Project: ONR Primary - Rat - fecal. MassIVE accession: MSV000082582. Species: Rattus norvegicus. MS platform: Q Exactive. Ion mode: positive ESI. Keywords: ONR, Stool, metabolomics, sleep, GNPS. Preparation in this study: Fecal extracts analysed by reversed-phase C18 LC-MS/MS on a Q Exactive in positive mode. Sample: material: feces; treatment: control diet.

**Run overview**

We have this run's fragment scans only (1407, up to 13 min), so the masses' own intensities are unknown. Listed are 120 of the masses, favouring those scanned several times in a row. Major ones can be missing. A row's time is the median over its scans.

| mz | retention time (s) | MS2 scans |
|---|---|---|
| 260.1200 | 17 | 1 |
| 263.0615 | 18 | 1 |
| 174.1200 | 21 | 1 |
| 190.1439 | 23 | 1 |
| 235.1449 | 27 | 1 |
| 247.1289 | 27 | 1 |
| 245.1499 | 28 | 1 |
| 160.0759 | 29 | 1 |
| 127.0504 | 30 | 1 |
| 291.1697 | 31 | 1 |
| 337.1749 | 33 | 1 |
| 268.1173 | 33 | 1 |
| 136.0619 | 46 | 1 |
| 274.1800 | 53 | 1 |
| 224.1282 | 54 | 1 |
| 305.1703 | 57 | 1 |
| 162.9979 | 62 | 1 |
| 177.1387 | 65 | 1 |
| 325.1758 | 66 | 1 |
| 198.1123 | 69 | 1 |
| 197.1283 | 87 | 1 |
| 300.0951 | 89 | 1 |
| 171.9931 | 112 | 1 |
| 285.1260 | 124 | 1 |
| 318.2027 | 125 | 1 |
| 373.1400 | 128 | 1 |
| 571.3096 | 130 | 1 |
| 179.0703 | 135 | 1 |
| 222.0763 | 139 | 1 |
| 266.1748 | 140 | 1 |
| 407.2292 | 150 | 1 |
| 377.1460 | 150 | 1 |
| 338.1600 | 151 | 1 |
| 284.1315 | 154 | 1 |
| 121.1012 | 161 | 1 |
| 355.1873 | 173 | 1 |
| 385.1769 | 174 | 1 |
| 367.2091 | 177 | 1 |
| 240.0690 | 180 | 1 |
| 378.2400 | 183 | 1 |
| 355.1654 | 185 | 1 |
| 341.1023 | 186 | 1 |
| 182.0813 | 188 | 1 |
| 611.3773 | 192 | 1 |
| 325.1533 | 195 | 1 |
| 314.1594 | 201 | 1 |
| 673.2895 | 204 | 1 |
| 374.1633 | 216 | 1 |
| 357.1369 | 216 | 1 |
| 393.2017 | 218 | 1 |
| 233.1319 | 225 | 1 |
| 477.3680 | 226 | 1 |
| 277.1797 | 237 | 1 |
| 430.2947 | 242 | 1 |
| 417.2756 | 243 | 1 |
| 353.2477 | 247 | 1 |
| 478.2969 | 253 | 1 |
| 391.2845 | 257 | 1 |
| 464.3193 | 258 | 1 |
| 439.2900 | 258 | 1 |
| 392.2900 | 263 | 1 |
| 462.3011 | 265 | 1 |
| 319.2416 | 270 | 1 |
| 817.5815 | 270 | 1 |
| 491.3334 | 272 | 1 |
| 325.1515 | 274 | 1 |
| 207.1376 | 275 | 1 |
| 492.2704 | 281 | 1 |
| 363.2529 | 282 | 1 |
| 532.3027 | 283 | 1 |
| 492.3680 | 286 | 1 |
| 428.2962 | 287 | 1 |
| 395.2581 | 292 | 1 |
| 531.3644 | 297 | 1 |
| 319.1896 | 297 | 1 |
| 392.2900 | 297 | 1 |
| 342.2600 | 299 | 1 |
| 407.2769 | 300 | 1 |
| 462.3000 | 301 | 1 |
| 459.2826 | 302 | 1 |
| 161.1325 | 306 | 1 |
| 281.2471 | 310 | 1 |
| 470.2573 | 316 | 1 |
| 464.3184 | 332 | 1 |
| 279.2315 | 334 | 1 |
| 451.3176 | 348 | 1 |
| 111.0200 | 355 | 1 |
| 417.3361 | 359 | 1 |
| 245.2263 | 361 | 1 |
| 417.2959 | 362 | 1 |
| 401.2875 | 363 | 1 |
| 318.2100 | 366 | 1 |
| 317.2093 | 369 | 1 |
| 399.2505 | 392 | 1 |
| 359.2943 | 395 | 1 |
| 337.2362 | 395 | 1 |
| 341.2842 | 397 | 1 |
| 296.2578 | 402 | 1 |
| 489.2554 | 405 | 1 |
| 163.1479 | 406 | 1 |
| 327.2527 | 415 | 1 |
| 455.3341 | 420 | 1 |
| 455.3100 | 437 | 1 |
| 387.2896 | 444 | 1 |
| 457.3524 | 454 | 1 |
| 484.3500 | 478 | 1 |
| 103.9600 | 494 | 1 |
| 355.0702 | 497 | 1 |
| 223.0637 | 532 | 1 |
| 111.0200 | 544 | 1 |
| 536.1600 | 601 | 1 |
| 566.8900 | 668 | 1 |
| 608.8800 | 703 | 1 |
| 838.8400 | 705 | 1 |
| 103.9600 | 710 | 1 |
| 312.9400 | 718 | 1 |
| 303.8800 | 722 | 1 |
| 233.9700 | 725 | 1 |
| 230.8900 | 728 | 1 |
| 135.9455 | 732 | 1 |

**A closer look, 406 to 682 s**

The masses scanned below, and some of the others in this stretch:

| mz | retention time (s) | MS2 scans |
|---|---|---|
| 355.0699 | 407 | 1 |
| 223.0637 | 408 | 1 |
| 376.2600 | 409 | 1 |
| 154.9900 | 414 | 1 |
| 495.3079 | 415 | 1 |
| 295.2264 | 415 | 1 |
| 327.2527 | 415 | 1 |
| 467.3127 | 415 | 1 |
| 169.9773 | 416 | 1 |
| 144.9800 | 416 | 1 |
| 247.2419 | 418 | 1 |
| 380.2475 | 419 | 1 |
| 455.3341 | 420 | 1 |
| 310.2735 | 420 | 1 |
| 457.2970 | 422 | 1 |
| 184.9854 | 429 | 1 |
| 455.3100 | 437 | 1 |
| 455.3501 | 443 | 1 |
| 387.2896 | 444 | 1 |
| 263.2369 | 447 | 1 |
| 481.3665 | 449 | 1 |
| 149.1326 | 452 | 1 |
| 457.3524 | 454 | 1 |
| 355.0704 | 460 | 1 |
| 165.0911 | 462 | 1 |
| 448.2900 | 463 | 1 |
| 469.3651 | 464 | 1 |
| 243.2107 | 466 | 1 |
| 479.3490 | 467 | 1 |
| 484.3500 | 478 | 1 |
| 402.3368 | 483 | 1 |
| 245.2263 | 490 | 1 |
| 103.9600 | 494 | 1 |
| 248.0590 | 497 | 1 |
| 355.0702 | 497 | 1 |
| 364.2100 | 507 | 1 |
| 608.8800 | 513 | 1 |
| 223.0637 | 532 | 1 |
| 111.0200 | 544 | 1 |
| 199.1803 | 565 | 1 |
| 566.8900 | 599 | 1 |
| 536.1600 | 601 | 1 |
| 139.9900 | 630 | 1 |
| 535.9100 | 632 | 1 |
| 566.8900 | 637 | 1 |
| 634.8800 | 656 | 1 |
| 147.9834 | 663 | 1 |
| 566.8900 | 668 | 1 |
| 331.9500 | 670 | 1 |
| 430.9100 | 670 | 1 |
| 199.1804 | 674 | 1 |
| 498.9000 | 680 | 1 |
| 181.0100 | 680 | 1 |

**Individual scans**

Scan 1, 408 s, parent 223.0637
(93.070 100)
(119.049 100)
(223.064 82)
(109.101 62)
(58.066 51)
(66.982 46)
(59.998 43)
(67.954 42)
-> Likely inorganic or metal-containing ion. A better scan would help confirm this. Confidence 0.78.

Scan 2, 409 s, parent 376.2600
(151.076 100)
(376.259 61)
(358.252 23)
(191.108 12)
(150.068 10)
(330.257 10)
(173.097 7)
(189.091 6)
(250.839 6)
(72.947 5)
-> Best ion formula, uncertain: C21H34N3O3+. A better scan would help confirm this. Confidence 0.73.
Assigned peaks:
- 150.068 C9H10O2+•
- 151.076 C9H11O2+
- 173.097 C12H13O+
- 189.091 C12H13O2+ (C9H21N3O lost)
- 191.108 C12H15O2+ (C9H19N3O lost)
- 376.259 precursor

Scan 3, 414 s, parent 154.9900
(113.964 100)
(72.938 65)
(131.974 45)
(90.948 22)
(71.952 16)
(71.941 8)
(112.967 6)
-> Likely inorganic or metal-containing ion. Confidence 0.80.

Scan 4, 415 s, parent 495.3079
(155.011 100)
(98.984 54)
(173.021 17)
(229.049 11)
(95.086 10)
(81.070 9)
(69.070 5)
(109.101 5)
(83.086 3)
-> C24H48O8P+; most likely C24H47O8P as [M+H]+. No structure assigned. Confidence 0.99. Likely class: Glycerophospholipids.
Assigned peaks:
- 69.070 C5H9+
- 81.070 C6H9+
- 95.086 C7H11+
- 98.984 H4O4P+
- 109.101 C8H13+
- 155.011 C3H8O5P+
- 173.021 C3H10O6P+

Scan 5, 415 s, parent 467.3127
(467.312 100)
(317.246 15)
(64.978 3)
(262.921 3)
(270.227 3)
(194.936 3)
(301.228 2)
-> Best ion formula, uncertain: C23H48O7P+. A better scan would help confirm this.

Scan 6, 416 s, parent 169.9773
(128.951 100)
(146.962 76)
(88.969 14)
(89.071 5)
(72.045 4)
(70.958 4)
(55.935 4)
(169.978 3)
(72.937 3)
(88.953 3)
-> Likely inorganic or metal-containing ion. Confidence 0.80.

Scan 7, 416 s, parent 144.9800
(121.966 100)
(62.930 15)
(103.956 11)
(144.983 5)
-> Likely inorganic or metal-containing ion. Confidence 0.80.

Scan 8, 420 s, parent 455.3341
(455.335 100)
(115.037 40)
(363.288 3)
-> C24H48NaO6+; most likely C24H48O6 as [M+Na]+. No structure assigned. Confidence 1.00.
Assigned peaks:
- 115.037 C3H8NaO3+
- 455.335 precursor

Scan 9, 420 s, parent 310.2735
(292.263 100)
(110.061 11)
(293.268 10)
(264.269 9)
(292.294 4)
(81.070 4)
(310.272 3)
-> Composition C19H36NO2+; not identified further. Confidence 1.00.
Assigned peaks:
- 110.061 C6H8NO+
- 264.269 C18H34N+ (CH2O2 lost)
- 292.263 C19H34NO+ (H2O lost)
- 310.272 precursor

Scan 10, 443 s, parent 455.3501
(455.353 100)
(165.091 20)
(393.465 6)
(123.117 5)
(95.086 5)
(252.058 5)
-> Best ion formula, uncertain: C30H47O3+. Confidence 0.50.
Assigned peaks:
- 95.086 C7H11+
- 123.117 C9H15+
- 165.091 C10H13O2+
- 455.353 precursor
Structure candidates for C30H46O3 [M+H]+, most likely first:
- CCC(=CCCC(C)=CCCC(C)=CCCC1(C)CCc2c(C)c(O)c(C)c(C)c2O1)CO, p=0.35
- something else, p=0.65

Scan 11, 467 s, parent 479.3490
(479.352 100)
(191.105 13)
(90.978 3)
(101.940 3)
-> Best ion formula, uncertain: C30H48NaO3+. A better scan would help confirm this. Confidence 0.69.
Assigned peaks:
- 191.105 C10H16NaO2+
- 479.352 precursor
Structure candidates for C30H48O3 [M+Na]+, most likely first:
- Ursolic acid, CC1CCC2(C(=O)O)CCC3(C)C(=CCC4C5(C)CCC(O)C(C)(C)C5CCC43C)C2C1C, p=0.10
- something else, p=0.90

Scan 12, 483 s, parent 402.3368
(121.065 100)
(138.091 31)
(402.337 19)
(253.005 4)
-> C26H44NO2+; most likely C26H43NO2 as [M+H]+. No structure assigned. Confidence 0.94. Likely class: Phenols.
Assigned peaks:
- 121.065 C8H9O+
- 138.091 C8H12NO+
- 402.337 precursor

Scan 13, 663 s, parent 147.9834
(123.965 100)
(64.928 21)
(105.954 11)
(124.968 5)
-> Likely inorganic or metal-containing ion. Confidence 0.80.

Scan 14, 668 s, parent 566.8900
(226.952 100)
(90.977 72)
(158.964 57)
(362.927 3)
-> Likely salt cluster ion. Confidence 0.80.

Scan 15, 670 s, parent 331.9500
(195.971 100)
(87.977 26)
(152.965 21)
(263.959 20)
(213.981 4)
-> Likely inorganic or metal-containing ion. Confidence 0.80.

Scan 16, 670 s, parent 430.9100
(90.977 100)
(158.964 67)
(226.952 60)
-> Likely salt cluster ion. Confidence 0.80.

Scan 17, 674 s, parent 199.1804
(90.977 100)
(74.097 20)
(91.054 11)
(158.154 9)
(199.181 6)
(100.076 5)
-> Best ion formula, uncertain: C11H23N2O+. Some main peaks are unassigned, so the spectrum may be mixed.

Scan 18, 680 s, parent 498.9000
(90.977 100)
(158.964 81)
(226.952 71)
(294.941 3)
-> Likely salt cluster ion. Confidence 0.96.

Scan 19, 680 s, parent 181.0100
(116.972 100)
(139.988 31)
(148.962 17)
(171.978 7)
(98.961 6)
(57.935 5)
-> Likely inorganic or metal-containing ion. Confidence 0.80.

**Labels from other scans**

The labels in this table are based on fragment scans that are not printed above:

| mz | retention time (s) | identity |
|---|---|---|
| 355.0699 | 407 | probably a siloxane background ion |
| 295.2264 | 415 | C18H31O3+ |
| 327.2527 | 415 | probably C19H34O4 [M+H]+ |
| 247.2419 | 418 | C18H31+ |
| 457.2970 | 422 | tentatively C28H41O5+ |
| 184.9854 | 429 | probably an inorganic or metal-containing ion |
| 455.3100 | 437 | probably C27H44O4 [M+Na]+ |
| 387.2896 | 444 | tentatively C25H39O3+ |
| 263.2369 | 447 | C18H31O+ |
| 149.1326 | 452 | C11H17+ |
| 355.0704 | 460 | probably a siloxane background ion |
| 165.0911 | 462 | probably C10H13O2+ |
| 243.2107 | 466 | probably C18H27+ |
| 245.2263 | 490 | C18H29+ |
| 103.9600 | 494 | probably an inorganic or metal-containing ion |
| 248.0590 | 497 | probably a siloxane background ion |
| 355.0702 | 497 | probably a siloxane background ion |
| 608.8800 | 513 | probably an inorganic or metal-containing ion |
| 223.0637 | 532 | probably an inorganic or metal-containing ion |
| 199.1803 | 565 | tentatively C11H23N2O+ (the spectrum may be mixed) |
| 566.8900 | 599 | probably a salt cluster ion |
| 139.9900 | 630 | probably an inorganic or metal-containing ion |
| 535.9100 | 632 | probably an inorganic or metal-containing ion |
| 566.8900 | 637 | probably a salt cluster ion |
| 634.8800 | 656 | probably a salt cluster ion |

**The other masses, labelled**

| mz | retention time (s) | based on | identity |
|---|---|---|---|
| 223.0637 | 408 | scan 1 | probably an inorganic or metal-containing ion |
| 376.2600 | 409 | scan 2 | tentatively C21H34N3O3+ |
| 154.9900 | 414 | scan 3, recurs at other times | probably an inorganic or metal-containing ion (perhaps background, or a peak's tail) |
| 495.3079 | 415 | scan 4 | probably C24H47O8P [M+H]+ |
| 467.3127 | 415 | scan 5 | tentatively C23H48O7P+ |
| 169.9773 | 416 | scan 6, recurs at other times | probably an inorganic or metal-containing ion (perhaps background, or a peak's tail) |
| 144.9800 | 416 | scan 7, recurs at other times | probably an inorganic or metal-containing ion (perhaps background, or a peak's tail) |
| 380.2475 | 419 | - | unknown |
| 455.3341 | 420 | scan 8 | probably C24H48O6 [M+Na]+ |
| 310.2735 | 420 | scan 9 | C19H36NO2+ |
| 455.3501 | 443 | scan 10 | tentatively C30H47O3+ |
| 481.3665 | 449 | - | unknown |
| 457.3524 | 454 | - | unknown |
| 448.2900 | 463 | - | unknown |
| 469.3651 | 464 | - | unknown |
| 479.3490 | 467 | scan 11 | tentatively C30H48NaO3+ |
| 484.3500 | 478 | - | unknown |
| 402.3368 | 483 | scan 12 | probably C26H43NO2 [M+H]+ |
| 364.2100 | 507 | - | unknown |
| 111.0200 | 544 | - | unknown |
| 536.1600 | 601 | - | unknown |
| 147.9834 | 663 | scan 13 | probably an inorganic or metal-containing ion |
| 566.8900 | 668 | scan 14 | probably a salt cluster ion |
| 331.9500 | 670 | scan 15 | probably an inorganic or metal-containing ion |
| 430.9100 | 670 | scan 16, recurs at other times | probably a salt cluster ion (perhaps background, or a peak's tail) |
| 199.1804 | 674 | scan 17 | tentatively C11H23N2O+ (the spectrum may be mixed) |
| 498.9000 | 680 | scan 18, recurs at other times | probably a salt cluster ion (perhaps background, or a peak's tail) |
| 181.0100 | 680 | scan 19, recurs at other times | probably an inorganic or metal-containing ion (perhaps background, or a peak's tail) |